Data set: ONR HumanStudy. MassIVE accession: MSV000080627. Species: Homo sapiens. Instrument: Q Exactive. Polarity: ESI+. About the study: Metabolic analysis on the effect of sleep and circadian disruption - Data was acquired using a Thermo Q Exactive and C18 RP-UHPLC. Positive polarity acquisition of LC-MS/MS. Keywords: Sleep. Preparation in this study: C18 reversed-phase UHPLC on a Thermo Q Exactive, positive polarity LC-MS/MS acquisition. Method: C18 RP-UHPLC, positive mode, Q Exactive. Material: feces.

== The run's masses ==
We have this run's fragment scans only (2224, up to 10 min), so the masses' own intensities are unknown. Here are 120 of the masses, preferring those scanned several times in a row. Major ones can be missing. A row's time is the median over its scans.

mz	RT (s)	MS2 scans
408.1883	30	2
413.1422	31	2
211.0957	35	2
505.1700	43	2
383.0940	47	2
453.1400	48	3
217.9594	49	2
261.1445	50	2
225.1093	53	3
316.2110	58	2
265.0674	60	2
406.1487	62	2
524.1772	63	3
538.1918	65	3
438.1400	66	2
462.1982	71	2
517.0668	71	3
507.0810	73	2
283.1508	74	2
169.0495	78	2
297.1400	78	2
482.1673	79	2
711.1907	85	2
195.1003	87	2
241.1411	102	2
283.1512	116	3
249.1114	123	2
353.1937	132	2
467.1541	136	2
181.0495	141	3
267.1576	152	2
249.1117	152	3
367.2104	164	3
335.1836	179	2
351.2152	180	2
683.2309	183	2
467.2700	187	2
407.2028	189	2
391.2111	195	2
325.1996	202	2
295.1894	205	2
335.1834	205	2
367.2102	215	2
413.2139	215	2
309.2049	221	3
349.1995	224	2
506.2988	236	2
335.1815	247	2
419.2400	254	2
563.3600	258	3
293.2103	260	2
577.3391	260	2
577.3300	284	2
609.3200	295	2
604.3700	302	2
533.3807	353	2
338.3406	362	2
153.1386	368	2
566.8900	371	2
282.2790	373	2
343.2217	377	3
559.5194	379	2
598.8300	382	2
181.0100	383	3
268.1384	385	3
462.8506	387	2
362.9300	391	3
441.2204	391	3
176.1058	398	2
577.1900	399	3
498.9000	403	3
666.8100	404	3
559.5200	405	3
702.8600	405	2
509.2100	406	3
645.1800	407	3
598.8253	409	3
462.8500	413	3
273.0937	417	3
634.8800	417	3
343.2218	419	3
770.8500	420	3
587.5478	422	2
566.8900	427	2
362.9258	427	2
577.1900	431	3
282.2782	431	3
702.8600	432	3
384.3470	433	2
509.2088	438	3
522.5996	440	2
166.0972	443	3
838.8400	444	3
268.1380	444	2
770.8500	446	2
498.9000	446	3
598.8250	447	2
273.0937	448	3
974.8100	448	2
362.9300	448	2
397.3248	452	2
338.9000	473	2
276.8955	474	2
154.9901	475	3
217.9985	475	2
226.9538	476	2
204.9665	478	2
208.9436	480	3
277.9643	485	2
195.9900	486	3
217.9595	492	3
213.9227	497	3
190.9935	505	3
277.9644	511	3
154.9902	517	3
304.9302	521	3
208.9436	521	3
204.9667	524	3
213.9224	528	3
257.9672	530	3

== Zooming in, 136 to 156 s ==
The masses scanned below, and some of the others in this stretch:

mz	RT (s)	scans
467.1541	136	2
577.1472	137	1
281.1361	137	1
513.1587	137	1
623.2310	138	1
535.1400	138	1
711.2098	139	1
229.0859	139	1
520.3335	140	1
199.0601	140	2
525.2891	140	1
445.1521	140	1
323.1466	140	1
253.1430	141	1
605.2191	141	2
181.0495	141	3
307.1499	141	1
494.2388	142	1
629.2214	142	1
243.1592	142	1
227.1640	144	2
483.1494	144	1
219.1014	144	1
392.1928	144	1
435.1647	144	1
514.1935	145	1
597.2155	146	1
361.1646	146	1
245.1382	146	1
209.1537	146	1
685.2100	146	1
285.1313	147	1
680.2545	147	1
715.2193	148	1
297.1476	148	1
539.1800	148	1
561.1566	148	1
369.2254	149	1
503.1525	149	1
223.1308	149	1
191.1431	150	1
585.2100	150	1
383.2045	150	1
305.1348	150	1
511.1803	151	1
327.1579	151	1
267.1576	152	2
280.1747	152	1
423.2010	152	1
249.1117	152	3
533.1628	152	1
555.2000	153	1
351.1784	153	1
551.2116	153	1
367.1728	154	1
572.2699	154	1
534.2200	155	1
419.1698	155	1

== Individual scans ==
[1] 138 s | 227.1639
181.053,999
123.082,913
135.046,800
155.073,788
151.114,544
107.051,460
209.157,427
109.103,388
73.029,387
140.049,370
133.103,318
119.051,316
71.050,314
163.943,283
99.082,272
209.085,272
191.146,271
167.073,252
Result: Ion formula C13H23O3+; adduct and structure open. This scan alone may not settle the call. Some main peaks are unassigned, so the spectrum may be mixed.

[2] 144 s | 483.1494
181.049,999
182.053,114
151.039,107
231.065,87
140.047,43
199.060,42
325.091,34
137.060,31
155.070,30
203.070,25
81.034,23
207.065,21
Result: Ion C22H27O12+, likely [M+H]+ of C22H26O12; structure open. Likely class: Tannins.
Annotated peaks:
m/z 151.039 C8H7O3+
m/z 181.049 C9H9O4+
m/z 199.060 C9H11O5+
m/z 231.065 C13H11O4+
Ranked candidates for C22H26O12 [M+H]+:
COc1cc(OC2OC(COC(=O)c3cc(OC)c(O)c(OC)c3)C(O)C(O)C2O)ccc1O: 0.13
4-Hydroxy-2-methoxyphenol 1-O-(6-O-syringoyl)glucoside, COc1cc(O)ccc1OC1OC(COC(=O)c2cc(OC)c(O)c(OC)c2)C(O)C(O)C1O: 0.07
something else: 0.80

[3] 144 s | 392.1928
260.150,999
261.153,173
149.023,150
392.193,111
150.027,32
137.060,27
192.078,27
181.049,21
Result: Reads as magnesium adduct ion (MgC16H33N2O5Cl+).

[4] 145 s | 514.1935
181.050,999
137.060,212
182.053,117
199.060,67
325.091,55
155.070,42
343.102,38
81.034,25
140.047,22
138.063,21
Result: [M+NH4]+ of C23H28O12; a weak lead is COc1cc(CO)ccc1OC1OC(COC(=O)c2cc(OC)c(O)c(OC)c2)C(O)C(O)C1O or something close to it. Likely class: Tannins.
Annotated peaks:
m/z 137.060 C8H9O2+
m/z 155.070 C8H11O3+
m/z 181.050 C9H9O4+
m/z 199.060 C9H11O5+
m/z 325.091 C15H17O8+

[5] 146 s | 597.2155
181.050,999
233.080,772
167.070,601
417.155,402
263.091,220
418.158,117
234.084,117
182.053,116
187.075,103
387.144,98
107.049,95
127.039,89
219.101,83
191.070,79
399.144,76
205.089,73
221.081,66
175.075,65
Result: [M+H]+ of C28H36O14; a weak lead is COc1cc(C(=O)C2COC(c3cc(OC)c(OC4OC(CO)C(O)C(O)C4O)c(OC)c3)C2CO)cc(OC)c1O or something close to it. Likely class: Lignan glycosides.
Annotated peaks:
m/z 107.049 C7H7O+
m/z 127.039 C6H7O3+
m/z 167.070 C9H11O3+
m/z 175.075 C11H11O2+
m/z 181.050 C9H9O4+
m/z 187.075 C12H11O2+
m/z 191.070 C11H11O3+
m/z 219.101 C13H15O3+
m/z 221.081 C12H13O4+
m/z 233.080 C13H13O4+
m/z 263.091 C14H15O5+
m/z 387.144 C21H23O7+
m/z 399.144 C22H23O7+
m/z 417.155 C22H25O8+

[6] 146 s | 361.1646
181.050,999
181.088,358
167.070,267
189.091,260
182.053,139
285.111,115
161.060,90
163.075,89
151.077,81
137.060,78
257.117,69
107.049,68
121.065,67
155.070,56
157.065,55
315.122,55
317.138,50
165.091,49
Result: Ion C20H25O6+, likely [M+H]+ of C20H24O6; structure open.
Annotated peaks:
m/z 107.049 C7H7O+
m/z 121.065 C8H9O+
m/z 137.060 C8H9O2+
m/z 155.070 C8H11O3+
m/z 157.065 C11H9O+
m/z 161.060 C10H9O2+
m/z 163.075 C10H11O2+
m/z 165.091 C10H13O2+
m/z 167.070 C9H11O3+
m/z 181.050 C9H9O4+
m/z 189.091 C12H13O2+
m/z 257.117 C16H17O3+
m/z 285.111 C17H17O4+ loss of C3H8O2
m/z 315.122 C18H19O5+ loss of C2H6O
m/z 317.138 C18H21O5+ loss of C2H4O

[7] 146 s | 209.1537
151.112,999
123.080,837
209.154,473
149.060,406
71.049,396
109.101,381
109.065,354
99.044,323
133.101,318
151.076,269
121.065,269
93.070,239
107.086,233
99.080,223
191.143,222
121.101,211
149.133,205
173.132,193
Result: Ion C13H21O2+, likely [M+H]+ of C13H20O2; structure open.
Annotated peaks:
m/z 71.049 C4H7O+
m/z 93.070 C7H9+
m/z 99.044 C5H7O2+
m/z 99.080 C6H11O+
m/z 107.086 C8H11+
m/z 109.065 C7H9O+
m/z 109.101 C8H13+
m/z 121.065 C8H9O+ loss of C5H12O
m/z 121.101 C9H13+ loss of C4H8O2
m/z 123.080 C8H11O+ loss of C5H10O
m/z 133.101 C10H13+ loss of C3H8O2
m/z 149.133 C11H17+ loss of C2H4O2
m/z 151.076 C9H11O2+ loss of C4H10
m/z 151.112 C10H15O+ loss of C3H6O
m/z 173.132 C13H17+ loss of 2 H2O
m/z 191.143 C13H19O+ loss of H2O
m/z 209.154 C13H21O2+ (precursor)
Ranked candidates for C13H20O2 [M+H]+:
CC(=O)C=CC12OC1(C)CCCC2(C)C: 0.11
3,5,5-trimethyl-4-(3-oxobutyl)cyclohex-2-en-1-one, CC(=O)CCC1C(C)=CC(=O)CC1(C)C: 0.09
something else: 0.80

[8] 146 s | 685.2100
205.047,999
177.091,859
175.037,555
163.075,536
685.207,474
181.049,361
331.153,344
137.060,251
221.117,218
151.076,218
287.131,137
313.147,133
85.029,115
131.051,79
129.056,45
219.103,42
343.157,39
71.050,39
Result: Ion C32H38NaO15+, likely [M+Na]+ of C32H38O15; structure open. Another ion of the same compound would help confirm this.
Annotated peaks:
m/z 85.029 C4H5O2+
m/z 129.056 C6H9O3+
m/z 137.060 C8H9O2+
m/z 151.076 C9H11O2+
m/z 163.075 C10H11O2+
m/z 175.037 C8H8NaO3+
m/z 177.091 C11H13O2+
m/z 181.049 C9H9O4+
m/z 205.047 C9H10NaO4+
m/z 221.117 C13H17O3+
m/z 287.131 C10H23O9+
m/z 313.147 C12H25O9+
m/z 685.207 C32H38NaO15+ (precursor)

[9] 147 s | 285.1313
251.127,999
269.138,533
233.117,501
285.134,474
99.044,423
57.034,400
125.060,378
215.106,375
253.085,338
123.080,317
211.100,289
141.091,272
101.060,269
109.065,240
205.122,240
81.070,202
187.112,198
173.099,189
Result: Ion formula probably C14H21O6+. Another ion of the same compound would help confirm this.
Annotated peaks:
m/z 57.034 C3H5O+
m/z 81.070 C6H9+
m/z 99.044 C5H7O2+
m/z 101.060 C5H9O2+
m/z 109.065 C7H9O+
m/z 123.080 C8H11O+
m/z 125.060 C7H9O2+
m/z 141.091 C8H13O2+
m/z 187.112 C13H15O+
m/z 205.122 C13H17O2+ loss of CH4O4
m/z 285.134 C14H21O6+ (precursor)

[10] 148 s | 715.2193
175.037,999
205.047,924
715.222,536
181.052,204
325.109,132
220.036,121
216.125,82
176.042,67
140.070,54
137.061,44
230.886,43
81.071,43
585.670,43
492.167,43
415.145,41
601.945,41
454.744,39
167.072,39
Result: Ion C33H40NaO16+, likely [M+Na]+ of C33H40O16; structure open. Likely class: Tannins. Another ion of the same compound would help confirm this.
Annotated peaks:
m/z 81.071 C6H9+
m/z 175.037 C8H8NaO3+
m/z 205.047 C9H10NaO4+
m/z 715.222 C33H40NaO16+ (precursor)

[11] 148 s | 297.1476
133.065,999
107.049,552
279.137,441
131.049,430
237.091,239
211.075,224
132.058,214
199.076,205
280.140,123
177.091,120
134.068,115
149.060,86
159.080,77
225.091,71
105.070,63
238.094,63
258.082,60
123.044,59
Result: Ion C19H21O3+, likely [M+H]+ of C19H20O3; structure open. This scan alone may not settle the call.
Annotated peaks:
m/z 105.070 C8H9+
m/z 107.049 C7H7O+
m/z 123.044 C7H7O2+
m/z 131.049 C9H7O+
m/z 132.058 C9H8O+•
m/z 133.065 C9H9O+
m/z 149.060 C9H9O2+
m/z 159.080 C11H11O+
m/z 177.091 C11H13O2+
m/z 199.076 C13H11O2+ loss of C6H10O
m/z 211.075 C14H11O2+ loss of C5H10O
m/z 225.091 C15H13O2+ loss of C4H8O
m/z 237.091 C16H13O2+ loss of C3H8O
m/z 279.137 C19H19O2+ loss of H2O
Ranked candidates for C19H20O3 [M+H]+:
acerogenin C, O=C1CCCCc2ccc(O)c(c2)Oc2ccc(cc2)CC1: 0.08
Acerogenin L, O=C1CCCCc2ccc(cc2)Oc2cc(ccc2O)CC1: 0.05
something else: 0.87

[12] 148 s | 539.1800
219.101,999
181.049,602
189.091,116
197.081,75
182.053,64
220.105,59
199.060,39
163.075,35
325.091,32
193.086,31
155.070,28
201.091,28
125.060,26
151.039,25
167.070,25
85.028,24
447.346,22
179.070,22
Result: Ion C25H31O13+, likely [M+H]+ of C25H30O13; structure open. This scan alone may not settle the call.
Annotated peaks:
m/z 181.049 C9H9O4+
m/z 189.091 C12H13O2+
m/z 197.081 C10H13O4+
m/z 219.101 C13H15O3+

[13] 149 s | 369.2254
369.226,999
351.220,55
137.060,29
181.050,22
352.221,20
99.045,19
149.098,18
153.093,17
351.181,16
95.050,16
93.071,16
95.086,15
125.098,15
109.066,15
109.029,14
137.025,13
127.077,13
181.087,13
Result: Ion formula probably C20H33O6+. Another ion of the same compound would help confirm this.
Annotated peaks:
m/z 93.071 C7H9+
m/z 95.050 C6H7O+
m/z 95.086 C7H11+
m/z 99.045 C5H7O2+
m/z 109.029 C6H5O2+
m/z 109.066 C7H9O+
m/z 137.060 C8H9O2+
m/z 181.050 C9H9O4+
m/z 181.087 C10H13O3+
m/z 369.226 C20H33O6+ (precursor)

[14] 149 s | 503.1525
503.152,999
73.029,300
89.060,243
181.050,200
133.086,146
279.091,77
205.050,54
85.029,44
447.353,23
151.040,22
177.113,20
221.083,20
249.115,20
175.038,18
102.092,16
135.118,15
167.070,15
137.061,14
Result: Ion formula C23H28NaO11+; adduct and structure open. Another ion of the same compound would help confirm this.
Annotated peaks:
m/z 73.029 C3H5O2+
m/z 85.029 C4H5O2+
m/z 89.060 C4H9O2+
m/z 133.086 C6H13O3+
m/z 135.118 C10H15+
m/z 167.070 C9H11O3+
m/z 177.113 C8H17O4+
m/z 181.050 C9H9O4+
m/z 205.050 C11H9O4+
m/z 503.152 C23H28NaO11+ (precursor)

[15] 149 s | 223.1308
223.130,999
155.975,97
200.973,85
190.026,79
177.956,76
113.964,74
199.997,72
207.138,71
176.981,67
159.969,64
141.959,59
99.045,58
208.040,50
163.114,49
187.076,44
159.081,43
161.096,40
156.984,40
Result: Likely inorganic or metal-containing ion. This scan alone may not settle the call.

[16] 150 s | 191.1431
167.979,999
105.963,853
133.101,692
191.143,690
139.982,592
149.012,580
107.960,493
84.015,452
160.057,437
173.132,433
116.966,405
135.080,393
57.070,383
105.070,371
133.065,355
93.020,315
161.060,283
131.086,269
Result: Ion C13H19O+, likely [M+H]+ of C13H18O; structure open. Some main peaks are unassigned, so the spectrum may be mixed.

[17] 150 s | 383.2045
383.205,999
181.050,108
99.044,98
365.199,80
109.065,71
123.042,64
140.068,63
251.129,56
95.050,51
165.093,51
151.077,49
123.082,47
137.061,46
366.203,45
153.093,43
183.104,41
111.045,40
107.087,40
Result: Ion formula probably C18H32NaO7+.
Annotated peaks:
m/z 95.050 C6H7O+
m/z 99.044 C5H7O2+
m/z 107.087 C8H11+
m/z 109.065 C7H9O+
m/z 111.045 C6H7O2+
m/z 123.042 C5H8NaO2+
m/z 123.082 C8H11O+
m/z 181.050 C9H9O4+
m/z 383.205 C18H32NaO7+ (precursor)

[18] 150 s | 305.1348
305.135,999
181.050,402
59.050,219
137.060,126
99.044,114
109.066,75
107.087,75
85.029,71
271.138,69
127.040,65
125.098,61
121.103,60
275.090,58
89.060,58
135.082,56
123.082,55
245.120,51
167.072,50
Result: Ion C15H22NaO5+, likely [M+Na]+ of C15H22O5; structure open.
Annotated peaks:
m/z 59.050 C3H7O+
m/z 85.029 C4H5O2+
m/z 89.060 C4H9O2+
m/z 99.044 C5H7O2+
m/z 107.087 C8H11+
m/z 137.060 C8H9O2+
m/z 181.050 C9H9O4+
m/z 275.090 C13H16NaO5+ loss of C2H6
m/z 305.135 C15H22NaO5+ (precursor)

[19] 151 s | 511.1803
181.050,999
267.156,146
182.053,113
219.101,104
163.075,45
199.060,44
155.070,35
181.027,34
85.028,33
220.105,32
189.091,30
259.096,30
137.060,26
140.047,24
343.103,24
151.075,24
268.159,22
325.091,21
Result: Ion formula C24H31O12+; adduct and structure open. Likely class: Tannins.
Annotated peaks:
m/z 163.075 C10H11O2+
m/z 181.050 C9H9O4+
m/z 199.060 C9H11O5+
m/z 219.101 C13H15O3+

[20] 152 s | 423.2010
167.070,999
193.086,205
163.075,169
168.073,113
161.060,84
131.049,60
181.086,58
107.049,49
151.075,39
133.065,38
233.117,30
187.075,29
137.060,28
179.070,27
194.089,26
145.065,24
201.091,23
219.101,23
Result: Tentatively 5,5'-Dimethoxysecoisolariciresinol, COc1cc(CC(CO)C(CO)Cc2cc(OC)c(O)c(OC)c2)cc(OC)c1O (C22H30O8, [M+H]+). Likely class: Dibenzylbutane lignans.
Annotated peaks:
m/z 107.049 C7H7O+
m/z 131.049 C9H7O+
m/z 161.060 C10H9O2+
m/z 163.075 C10H11O2+
m/z 167.070 C9H11O3+
m/z 181.086 C10H13O3+
m/z 193.086 C11H13O3+
Ranked candidates for C22H30O8 [M+H]+:
5,5'-Dimethoxysecoisolariciresinol, COc1cc(CC(CO)C(CO)Cc2cc(OC)c(O)c(OC)c2)cc(OC)c1O: 0.56
COc1cc(CC(O)C(O)CC(O)CCc2cc(OC)c(O)c(OC)c2)ccc1O: 0.04
something else: 0.40

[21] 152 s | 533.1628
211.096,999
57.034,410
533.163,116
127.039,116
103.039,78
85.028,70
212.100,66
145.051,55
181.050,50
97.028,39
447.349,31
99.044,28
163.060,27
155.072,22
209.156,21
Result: Ion C24H30NaO12+, likely [M+Na]+ of C24H30O12; structure open. Likely class: Tannins. Another ion of the same compound would help confirm this.
Annotated peaks:
m/z 57.034 C3H5O+
m/z 85.028 C4H5O2+
m/z 103.039 C4H7O3+
m/z 127.039 C6H7O3+
m/z 181.050 C9H9O4+
m/z 211.096 C11H15O4+
m/z 533.163 C24H30NaO12+ (precursor)

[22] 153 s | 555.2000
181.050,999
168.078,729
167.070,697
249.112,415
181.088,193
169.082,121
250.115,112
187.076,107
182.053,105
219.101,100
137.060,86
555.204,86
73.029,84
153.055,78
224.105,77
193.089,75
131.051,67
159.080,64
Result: Small ions: 73.029 C3H5O2+.

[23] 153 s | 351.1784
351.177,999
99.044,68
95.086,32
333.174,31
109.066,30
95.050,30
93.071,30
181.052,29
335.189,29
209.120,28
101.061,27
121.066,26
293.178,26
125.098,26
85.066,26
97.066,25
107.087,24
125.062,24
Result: Ion formula probably C17H28NaO6+. This scan alone may not settle the call.

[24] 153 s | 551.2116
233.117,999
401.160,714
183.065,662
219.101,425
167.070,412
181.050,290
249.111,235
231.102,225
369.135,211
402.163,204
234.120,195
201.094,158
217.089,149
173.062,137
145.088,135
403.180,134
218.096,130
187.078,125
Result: Ion formula C27H35O12+; adduct and structure open.
Annotated peaks:
m/z 167.070 C9H11O3+
m/z 181.050 C9H9O4+
m/z 183.065 C9H11O4+
m/z 219.101 C13H15O3+
m/z 231.102 C14H15O3+
m/z 233.117 C14H17O3+
m/z 249.111 C14H17O4+
m/z 369.135 C21H21O6+
m/z 401.160 C22H25O7+

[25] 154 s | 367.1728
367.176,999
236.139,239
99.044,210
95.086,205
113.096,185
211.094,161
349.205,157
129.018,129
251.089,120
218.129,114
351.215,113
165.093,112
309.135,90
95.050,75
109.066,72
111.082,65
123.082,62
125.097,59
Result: Small ions: 125.097 C8H13O+, 123.082 C8H11O+, 111.082 C7H11O+, 95.086 C7H11+, 95.050 C6H7O+.

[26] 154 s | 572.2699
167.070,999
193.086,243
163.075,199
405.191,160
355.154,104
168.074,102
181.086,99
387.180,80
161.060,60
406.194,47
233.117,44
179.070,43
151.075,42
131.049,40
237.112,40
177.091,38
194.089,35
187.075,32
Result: [M+NH4]+ of C27H38O12; a weak lead is Ssioriside, COc1cc(CC(CO)C(COC2OCC(O)C(O)C2O)Cc2cc(OC)c(O)c(OC)c2)cc(OC)c1O or something close to it. Likely class: Lignan glycosides.
Annotated peaks:
m/z 131.049 C9H7O+
m/z 151.075 C9H11O2+
m/z 161.060 C10H9O2+
m/z 163.075 C10H11O2+
m/z 167.070 C9H11O3+
m/z 179.070 C10H11O3+
m/z 181.086 C10H13O3+
m/z 193.086 C11H13O3+
m/z 233.117 C14H17O3+
m/z 405.191 C22H29O7+

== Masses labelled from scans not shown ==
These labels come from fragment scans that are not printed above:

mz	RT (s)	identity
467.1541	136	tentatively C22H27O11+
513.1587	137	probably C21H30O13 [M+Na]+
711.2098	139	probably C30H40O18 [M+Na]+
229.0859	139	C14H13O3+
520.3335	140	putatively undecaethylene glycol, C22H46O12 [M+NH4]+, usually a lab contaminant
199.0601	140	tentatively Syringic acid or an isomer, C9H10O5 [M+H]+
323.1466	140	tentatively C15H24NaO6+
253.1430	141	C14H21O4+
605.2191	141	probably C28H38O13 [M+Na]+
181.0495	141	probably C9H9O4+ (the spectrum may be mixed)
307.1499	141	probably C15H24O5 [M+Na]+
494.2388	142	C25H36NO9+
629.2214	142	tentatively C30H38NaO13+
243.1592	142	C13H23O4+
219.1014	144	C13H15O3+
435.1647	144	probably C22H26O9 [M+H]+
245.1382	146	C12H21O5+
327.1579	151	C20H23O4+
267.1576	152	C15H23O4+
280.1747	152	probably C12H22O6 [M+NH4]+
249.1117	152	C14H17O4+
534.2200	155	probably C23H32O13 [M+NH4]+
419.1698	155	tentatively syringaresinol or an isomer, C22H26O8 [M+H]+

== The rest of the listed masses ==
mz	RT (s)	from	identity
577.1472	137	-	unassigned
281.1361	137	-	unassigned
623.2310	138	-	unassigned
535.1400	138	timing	probably [M+2Na-H]+ of the molecule that gives 513.1587 (C21H30O13)
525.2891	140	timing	probably [M+Na]+ of the molecule that gives 520.3335 (putatively undecaethylene glycol), usually a lab contaminant
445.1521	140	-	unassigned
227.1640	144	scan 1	probably C13H23O3+ (the spectrum may be mixed)
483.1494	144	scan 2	probably C22H26O12 [M+H]+
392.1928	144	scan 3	probably a magnesium adduct ion
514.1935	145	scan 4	tentatively COc1cc(CO)ccc1OC1OC(COC(=O)c2cc(OC)c(O)c(OC)c2)C(O)C(O)C1O or an isomer, C23H28O12 [M+NH4]+
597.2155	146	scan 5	tentatively COc1cc(C(=O)C2COC(c3cc(OC)c(OC4OC(CO)C(O)C(O)C4O)c(OC)c3)C2CO)cc(OC)c1O or an isomer, C28H36O14 [M+H]+
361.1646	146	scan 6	probably C20H24O6 [M+H]+
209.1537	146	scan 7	probably C13H20O2 [M+H]+
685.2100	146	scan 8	probably C32H38O15 [M+Na]+
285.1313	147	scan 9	tentatively C14H21O6+
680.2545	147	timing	probably [M+NH4]+ of the molecule that gives 685.2100 (C32H38O15)
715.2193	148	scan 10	probably C33H40O16 [M+Na]+
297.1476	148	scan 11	probably C19H20O3 [M+H]+
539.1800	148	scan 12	probably C25H30O13 [M+H]+
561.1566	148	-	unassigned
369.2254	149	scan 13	tentatively C20H33O6+
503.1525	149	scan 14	probably C23H28NaO11+
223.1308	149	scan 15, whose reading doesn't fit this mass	unassigned
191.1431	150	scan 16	probably C13H18O [M+H]+ (the spectrum may be mixed)
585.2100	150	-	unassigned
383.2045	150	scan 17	tentatively C18H32NaO7+
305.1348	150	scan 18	probably C15H22O5 [M+Na]+
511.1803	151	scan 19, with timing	probably [M+H]+ of the molecule that gives 533.1628 (C24H30O12)
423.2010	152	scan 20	tentatively 5,5'-Dimethoxysecoisolariciresinol, C22H30O8 [M+H]+
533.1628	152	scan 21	probably C24H30O12 [M+Na]+
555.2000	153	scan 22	unassigned
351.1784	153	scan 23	tentatively C17H28NaO6+
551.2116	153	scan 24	C27H35O12+
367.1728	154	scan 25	unassigned
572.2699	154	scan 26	tentatively Ssioriside or an isomer, C27H38O12 [M+NH4]+

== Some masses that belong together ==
- At 137 s, 2 masses probably come from one molecule, C21H30O13: 513.1587 [M+Na]+ and 535.1400 [M+2Na-H]+.
- At 140 s, 2 masses probably come from one molecule, putatively undecaethylene glycol (C22H46O12), usually a lab contaminant: 520.3335 [M+NH4]+ and 525.2891 [M+Na]+.
- At 146 s, 2 masses probably come from one molecule, C32H38O15: 685.2100 [M+Na]+ and 680.2545 [M+NH4]+.
- At 152 s, 2 masses probably come from one molecule, C24H30O12: 533.1628 [M+Na]+ and 511.1803 [M+H]+.